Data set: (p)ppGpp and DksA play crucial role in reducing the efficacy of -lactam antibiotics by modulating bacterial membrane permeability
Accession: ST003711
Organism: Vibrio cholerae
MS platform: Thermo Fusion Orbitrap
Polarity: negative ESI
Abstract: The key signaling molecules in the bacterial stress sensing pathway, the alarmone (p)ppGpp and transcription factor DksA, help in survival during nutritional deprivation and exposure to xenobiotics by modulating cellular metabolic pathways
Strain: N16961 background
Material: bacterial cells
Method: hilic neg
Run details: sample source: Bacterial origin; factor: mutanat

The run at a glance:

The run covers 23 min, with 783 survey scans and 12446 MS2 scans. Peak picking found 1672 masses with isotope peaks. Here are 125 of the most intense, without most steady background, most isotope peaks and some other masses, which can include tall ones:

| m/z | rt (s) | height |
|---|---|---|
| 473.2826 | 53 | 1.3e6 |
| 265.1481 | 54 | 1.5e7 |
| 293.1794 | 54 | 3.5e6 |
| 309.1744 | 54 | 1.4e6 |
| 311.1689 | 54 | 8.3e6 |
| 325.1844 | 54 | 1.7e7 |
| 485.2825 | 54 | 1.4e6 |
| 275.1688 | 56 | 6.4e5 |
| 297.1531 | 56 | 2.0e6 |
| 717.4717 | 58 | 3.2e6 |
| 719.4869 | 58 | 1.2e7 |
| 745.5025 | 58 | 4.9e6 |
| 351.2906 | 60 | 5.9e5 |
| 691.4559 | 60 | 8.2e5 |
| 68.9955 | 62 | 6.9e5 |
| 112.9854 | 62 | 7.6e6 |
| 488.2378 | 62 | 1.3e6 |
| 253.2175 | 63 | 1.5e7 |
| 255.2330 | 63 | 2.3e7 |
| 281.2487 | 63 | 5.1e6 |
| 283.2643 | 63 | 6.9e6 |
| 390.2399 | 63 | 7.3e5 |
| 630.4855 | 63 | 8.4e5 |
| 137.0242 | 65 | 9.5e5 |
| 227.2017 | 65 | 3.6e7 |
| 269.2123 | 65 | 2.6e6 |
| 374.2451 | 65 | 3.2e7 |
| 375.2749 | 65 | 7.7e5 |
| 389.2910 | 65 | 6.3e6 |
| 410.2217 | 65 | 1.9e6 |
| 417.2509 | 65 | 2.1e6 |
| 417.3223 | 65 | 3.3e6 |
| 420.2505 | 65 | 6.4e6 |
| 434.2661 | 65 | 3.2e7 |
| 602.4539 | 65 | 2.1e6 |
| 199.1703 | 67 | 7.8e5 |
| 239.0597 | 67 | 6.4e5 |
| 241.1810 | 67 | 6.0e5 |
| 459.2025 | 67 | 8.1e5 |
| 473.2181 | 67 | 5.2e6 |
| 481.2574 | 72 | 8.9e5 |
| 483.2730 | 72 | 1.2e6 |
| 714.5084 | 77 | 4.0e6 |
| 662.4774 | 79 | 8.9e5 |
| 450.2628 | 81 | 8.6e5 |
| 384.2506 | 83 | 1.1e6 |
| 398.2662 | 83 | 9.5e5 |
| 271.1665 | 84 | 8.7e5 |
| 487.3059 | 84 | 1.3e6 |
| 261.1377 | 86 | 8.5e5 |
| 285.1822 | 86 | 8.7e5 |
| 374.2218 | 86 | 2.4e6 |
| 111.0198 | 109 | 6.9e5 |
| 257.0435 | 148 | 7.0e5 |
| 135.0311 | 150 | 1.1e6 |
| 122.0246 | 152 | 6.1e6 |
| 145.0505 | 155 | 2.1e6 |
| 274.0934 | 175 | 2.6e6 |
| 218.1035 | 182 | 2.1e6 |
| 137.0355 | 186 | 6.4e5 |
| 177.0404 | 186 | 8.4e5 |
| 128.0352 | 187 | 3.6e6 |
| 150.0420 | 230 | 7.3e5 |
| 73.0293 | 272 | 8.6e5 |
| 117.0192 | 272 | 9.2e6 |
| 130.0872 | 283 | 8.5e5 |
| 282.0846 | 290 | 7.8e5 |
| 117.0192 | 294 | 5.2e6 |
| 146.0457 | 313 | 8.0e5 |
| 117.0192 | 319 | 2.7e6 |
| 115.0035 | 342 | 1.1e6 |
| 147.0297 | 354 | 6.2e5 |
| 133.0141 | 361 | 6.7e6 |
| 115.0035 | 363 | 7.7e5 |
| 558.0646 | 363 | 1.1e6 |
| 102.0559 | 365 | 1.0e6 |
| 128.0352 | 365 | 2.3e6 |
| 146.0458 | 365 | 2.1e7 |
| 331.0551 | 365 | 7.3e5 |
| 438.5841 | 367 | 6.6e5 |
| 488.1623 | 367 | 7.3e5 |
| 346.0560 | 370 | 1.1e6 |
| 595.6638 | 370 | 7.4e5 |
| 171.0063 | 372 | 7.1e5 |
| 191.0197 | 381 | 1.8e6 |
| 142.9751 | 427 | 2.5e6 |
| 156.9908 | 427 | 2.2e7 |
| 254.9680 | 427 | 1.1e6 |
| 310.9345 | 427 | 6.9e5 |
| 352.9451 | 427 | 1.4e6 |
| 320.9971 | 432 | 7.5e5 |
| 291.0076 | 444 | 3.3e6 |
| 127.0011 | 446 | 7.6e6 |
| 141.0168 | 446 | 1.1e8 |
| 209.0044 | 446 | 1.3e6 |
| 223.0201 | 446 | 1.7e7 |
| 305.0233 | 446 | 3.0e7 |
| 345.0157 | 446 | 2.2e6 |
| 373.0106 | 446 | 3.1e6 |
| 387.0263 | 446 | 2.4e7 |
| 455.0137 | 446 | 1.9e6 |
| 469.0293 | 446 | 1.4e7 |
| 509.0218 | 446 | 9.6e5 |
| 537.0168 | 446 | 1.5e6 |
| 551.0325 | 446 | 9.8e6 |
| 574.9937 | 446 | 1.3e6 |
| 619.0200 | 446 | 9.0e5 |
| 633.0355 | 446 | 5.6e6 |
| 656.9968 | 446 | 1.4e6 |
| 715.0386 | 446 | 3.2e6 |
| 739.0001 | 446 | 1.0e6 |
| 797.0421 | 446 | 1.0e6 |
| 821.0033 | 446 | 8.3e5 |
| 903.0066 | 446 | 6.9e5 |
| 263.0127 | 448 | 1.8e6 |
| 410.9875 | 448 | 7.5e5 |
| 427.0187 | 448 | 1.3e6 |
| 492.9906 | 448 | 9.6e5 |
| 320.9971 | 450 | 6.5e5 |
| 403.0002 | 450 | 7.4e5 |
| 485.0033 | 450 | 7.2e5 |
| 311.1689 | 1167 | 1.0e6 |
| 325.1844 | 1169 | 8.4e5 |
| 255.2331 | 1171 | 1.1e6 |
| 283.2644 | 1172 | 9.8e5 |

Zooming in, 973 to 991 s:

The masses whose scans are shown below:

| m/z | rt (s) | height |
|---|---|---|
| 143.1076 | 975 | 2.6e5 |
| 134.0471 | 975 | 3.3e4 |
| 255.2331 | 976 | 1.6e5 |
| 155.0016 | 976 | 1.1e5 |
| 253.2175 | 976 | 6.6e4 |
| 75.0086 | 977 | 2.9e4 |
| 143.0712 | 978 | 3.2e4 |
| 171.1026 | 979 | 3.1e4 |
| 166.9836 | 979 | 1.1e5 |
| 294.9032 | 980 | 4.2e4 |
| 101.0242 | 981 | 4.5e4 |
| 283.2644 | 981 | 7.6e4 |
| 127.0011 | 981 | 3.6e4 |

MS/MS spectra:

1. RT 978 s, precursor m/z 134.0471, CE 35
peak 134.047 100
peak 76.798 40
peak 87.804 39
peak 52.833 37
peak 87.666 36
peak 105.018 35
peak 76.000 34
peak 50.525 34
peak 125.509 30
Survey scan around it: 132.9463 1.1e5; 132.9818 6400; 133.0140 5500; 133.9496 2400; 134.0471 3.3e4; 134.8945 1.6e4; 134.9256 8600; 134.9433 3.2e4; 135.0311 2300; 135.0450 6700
Ion formula probably C5H4N5-. This scan alone may not settle the call. Some main peaks are unassigned, so the spectrum may be mixed.

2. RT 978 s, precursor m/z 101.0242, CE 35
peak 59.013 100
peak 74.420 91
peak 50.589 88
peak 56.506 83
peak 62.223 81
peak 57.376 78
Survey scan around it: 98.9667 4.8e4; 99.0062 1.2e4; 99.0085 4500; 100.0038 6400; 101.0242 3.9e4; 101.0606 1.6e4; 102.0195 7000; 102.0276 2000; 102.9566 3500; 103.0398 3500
Ion formula C4H5O3-; adduct and structure open. This scan alone may not settle the call. Some main peaks are unassigned, so the spectrum may be mixed.

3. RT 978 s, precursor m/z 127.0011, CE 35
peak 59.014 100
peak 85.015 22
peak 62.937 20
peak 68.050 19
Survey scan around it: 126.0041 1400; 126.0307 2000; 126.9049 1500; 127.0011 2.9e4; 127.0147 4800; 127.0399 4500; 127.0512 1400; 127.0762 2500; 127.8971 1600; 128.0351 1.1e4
Ion C3H4NaO4-, likely [M+Na-2H]- of C3H6O4; structure open. This ion alone may not settle the call. (p = 0.76).
Peak formulas, by exact mass:
- 59.014 C2H3O2-

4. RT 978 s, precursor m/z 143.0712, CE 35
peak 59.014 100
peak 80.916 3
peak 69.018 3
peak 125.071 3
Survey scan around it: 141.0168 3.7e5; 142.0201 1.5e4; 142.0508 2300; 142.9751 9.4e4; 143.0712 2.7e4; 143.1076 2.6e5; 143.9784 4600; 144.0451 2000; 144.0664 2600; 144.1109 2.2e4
Ion C7H11O3-, likely [M-H]- of C7H12O3; structure open. (p = 0.70) The spectrum may be mixed.
Peak formulas, by exact mass:
- 59.014 C2H3O2-

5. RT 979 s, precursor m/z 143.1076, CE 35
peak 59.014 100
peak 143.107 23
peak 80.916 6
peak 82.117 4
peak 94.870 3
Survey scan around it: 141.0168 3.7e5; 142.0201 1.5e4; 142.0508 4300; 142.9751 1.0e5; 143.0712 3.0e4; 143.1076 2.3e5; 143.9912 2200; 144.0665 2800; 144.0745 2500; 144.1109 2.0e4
Ion C8H15O2-, likely [M-H]- of C8H16O2; structure open. (p = 0.75).
Peak formulas, by exact mass:
- 143.107 precursor
- 59.014 C2H3O2-
Structure candidates for C8H16O2 [M-H]-, most likely first:
- Hexyl acetate, CCCCCCOC(C)=O, p=0.25
- other, p=0.75

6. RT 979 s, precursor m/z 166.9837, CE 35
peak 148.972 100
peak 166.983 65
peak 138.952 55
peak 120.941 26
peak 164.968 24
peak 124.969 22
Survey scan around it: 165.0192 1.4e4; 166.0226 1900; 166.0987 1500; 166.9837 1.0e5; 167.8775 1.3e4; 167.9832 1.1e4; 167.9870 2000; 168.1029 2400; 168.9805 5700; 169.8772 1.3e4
Reads as inorganic or metal-containing ion. (p = 0.65)

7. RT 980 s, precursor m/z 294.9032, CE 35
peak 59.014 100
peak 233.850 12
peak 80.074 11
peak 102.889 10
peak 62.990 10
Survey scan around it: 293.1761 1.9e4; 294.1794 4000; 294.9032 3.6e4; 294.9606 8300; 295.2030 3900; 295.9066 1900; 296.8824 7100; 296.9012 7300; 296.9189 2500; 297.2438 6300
Probably not a sample metabolite as such: salt cluster ion, C4H6O8ClK2-. This scan alone may not settle the call. (p = 0.93)

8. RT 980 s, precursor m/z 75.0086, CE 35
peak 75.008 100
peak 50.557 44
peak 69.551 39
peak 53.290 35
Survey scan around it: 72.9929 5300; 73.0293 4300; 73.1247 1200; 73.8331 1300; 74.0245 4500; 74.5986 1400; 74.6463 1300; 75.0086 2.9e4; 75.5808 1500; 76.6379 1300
Ion formula probably C2H3O3-. May be an in-source fragment. Some main peaks are unassigned, so the spectrum may be mixed.

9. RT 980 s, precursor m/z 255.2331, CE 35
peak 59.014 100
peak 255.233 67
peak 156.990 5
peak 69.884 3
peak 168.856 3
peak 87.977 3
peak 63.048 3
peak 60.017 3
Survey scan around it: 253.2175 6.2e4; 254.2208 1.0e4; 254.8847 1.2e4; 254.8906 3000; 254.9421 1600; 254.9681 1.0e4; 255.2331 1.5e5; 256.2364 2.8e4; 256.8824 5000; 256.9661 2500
Ion C16H31O2-, likely [M-H]- of C16H32O2; structure open. This scan alone may not settle the call. (p = 0.81).
Peak formulas, by exact mass:
- 255.233 precursor
- 59.014 C2H3O2-
Structure candidates for C16H32O2 [M-H]-, most likely first:
- Tetradecyl acetate, CCCCCCCCCCCCCCOC(C)=O, p=0.11
- other, p=0.89

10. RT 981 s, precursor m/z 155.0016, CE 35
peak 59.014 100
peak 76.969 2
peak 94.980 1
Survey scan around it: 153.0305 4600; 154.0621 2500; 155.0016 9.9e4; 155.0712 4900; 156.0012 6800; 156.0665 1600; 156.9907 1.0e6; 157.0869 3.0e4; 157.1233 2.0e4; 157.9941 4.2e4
Ion formula probably C3H7O5S-. This spectrum alone may not be enough to confirm it. (p = 0.75).
Peak formulas, by exact mass:
- 59.014 C2H3O2-
Structure candidates for C3H8O5S [M-H]-, most likely first:
- LLQ, O=S(=O)(O)CC(O)CO, p=0.39
- other, p=0.61

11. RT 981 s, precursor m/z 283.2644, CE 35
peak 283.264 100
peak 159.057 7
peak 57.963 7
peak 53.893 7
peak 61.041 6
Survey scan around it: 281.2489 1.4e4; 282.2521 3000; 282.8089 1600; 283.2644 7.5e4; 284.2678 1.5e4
Ion formula probably C18H35O2-.

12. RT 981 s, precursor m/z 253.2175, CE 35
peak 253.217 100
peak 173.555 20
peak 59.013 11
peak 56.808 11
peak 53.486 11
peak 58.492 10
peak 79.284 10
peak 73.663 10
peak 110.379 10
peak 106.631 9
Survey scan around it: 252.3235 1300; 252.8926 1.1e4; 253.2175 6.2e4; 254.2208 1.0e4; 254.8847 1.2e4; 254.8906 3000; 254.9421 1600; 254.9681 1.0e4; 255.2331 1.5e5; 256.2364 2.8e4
Ion formula probably C16H29O2-. This scan alone may not settle the call.

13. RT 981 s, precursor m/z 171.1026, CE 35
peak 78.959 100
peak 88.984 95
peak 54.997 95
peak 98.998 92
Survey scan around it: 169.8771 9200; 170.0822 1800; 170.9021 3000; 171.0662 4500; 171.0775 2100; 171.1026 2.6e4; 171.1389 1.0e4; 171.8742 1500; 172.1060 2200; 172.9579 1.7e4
Ion formula probably C9H15O3-. Some main peaks are unassigned, so the spectrum may be mixed.

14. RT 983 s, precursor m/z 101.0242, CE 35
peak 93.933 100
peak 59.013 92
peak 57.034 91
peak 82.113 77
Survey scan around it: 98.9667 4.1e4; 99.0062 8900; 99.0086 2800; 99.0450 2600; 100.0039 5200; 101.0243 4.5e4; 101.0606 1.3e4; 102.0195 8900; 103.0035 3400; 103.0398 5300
Ion C4H5O3-, likely [M-H]- of C4H6O3; structure open. This scan alone may not settle the call. (p = 0.91).
Peak formulas, by exact mass:
- 59.013 C2H3O2-
- 57.034 C3H5O-
Structure candidates for C4H6O3 [M-H]-, most likely first:
- Acetic anhydride, CC(=O)OC(C)=O, p=0.18
- 3,4-dihydroxybut-3-en-2-one, CC(=O)C(O)=CO, p=0.15
- Methyl pyruvate, COC(=O)C(C)=O, p=0.03
- other, p=0.64

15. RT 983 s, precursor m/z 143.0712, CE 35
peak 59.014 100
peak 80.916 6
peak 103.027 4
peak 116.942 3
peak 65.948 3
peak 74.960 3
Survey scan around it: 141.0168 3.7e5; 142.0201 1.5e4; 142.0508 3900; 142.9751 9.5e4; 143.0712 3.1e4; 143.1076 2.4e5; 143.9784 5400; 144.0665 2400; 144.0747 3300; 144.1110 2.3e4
Ion C7H11O3-, likely [M-H]- of C7H12O3; structure open. (p = 0.82) The spectrum may be mixed.
Peak formulas, by exact mass:
- 59.014 C2H3O2-

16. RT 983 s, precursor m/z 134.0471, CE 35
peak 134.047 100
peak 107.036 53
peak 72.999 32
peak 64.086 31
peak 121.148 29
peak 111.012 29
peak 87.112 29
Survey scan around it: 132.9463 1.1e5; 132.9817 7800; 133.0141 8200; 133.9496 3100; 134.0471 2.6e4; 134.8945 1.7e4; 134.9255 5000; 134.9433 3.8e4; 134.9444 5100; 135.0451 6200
Ion formula probably C5H4N5-.

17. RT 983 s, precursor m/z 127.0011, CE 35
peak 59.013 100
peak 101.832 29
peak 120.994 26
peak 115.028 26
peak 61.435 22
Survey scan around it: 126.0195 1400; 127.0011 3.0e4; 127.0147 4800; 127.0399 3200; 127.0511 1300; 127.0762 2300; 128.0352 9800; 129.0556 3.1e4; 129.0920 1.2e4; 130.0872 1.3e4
Ion formula probably C3H4NaO4-. This ion alone may not settle the call. Some main peaks are unassigned, so the spectrum may be mixed.

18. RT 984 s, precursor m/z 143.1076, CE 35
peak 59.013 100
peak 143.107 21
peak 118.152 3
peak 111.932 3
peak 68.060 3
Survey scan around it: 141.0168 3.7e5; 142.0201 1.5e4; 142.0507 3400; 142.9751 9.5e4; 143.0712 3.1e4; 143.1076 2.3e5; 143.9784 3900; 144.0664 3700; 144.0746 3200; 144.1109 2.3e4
Ion C8H15O2-, likely [M-H]- of C8H16O2; structure open. (p = 0.77).
Peak formulas, by exact mass:
- 143.107 precursor
- 59.013 C2H3O2-
Structure candidates for C8H16O2 [M-H]-, most likely first:
- Hexyl acetate, CCCCCCOC(C)=O, p=0.25
- other, p=0.75

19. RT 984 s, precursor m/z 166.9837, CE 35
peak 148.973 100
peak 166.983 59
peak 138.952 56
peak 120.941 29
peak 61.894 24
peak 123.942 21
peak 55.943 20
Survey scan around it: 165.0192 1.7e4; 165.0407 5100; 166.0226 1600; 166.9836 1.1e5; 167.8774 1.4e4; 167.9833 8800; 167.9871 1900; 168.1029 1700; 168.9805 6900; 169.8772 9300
Reads as inorganic or metal-containing ion. This scan alone may not settle the call. (p = 0.78)

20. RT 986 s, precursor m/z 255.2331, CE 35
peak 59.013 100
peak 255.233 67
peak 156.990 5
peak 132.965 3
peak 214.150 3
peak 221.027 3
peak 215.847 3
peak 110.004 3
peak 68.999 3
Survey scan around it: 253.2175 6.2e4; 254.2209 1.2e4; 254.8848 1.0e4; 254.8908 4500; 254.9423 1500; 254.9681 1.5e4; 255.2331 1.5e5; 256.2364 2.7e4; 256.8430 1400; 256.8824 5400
Ion C16H31O2-, likely [M-H]- of C16H32O2; structure open. (p = 0.87).
Peak formulas, by exact mass:
- 255.233 precursor
- 59.013 C2H3O2-
Structure candidates for C16H32O2 [M-H]-, most likely first:
- Tetradecyl acetate, CCCCCCCCCCCCCCOC(C)=O, p=0.14
- other, p=0.86

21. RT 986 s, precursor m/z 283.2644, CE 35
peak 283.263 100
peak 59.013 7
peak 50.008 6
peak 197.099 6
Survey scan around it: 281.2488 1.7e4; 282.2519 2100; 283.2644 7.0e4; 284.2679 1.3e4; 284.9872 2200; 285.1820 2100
Ion C18H35O2-, likely [M-H]- of C18H36O2; structure open.

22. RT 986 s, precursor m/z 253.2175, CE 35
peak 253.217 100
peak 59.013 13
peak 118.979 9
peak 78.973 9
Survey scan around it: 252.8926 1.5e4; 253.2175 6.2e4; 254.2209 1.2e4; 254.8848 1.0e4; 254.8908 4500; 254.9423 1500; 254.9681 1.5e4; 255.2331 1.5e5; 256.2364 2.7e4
Ion formula C16H29O2-; adduct and structure open. This scan alone may not settle the call.

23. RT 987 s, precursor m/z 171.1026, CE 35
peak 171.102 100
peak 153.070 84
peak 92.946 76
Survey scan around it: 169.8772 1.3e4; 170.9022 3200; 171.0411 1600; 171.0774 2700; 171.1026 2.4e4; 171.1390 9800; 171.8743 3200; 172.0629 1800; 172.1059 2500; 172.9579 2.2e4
Ion formula probably C9H15O3-. This scan alone may not settle the call.

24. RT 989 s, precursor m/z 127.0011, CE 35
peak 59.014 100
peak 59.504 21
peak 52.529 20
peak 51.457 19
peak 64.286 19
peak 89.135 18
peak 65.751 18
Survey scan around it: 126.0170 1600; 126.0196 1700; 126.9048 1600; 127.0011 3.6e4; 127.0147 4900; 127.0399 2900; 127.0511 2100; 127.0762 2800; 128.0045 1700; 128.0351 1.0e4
Ion formula probably C3H4NaO4-. This ion alone may not settle the call. Some main peaks are unassigned, so the spectrum may be mixed.

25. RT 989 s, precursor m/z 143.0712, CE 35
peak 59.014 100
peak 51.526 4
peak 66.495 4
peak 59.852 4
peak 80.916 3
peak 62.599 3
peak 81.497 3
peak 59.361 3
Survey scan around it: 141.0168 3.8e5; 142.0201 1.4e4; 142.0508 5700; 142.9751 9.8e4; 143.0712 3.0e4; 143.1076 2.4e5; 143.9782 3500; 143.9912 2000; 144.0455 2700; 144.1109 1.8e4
Ion C7H11O3-, likely [M-H]- of C7H12O3; structure open. (p = 0.70) The spectrum may be mixed.
Peak formulas, by exact mass:
- 59.014 C2H3O2-

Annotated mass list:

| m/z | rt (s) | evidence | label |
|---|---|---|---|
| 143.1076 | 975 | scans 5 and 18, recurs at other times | probably C8H16O2 [M-H]- (perhaps background, or a peak's tail) |
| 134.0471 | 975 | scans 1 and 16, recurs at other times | tentatively C5H4N5- (the spectrum may be mixed) (perhaps background, or a peak's tail) |
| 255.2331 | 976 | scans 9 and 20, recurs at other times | probably C16H32O2 [M-H]- (perhaps background, or a peak's tail) |
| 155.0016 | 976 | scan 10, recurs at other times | tentatively C3H7O5S- (perhaps background, or a peak's tail) |
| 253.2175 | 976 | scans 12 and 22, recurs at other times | tentatively C16H29O2- (perhaps background, or a peak's tail) |
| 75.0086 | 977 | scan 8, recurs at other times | tentatively C2H3O3- (the spectrum may be mixed) (perhaps background, or a peak's tail) |
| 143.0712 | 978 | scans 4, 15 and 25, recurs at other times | probably C7H12O3 [M-H]- (the spectrum may be mixed) (perhaps background, or a peak's tail) |
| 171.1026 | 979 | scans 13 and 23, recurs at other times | tentatively C9H15O3- (the spectrum may be mixed) (perhaps background, or a peak's tail) |
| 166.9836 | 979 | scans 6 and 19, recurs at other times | probably an inorganic or metal-containing ion (perhaps background, or a peak's tail) |
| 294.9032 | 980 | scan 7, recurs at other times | probably a salt cluster ion (perhaps background, or a peak's tail) |
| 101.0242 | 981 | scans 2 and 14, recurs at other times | probably C4H6O3 [M-H]- (perhaps background, or a peak's tail) |
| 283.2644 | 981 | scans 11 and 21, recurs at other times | probably C18H36O2 [M-H]- (perhaps background, or a peak's tail) |
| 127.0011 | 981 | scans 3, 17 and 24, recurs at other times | probably C3H6O4 [M+Na-2H]- (perhaps background, or a peak's tail) |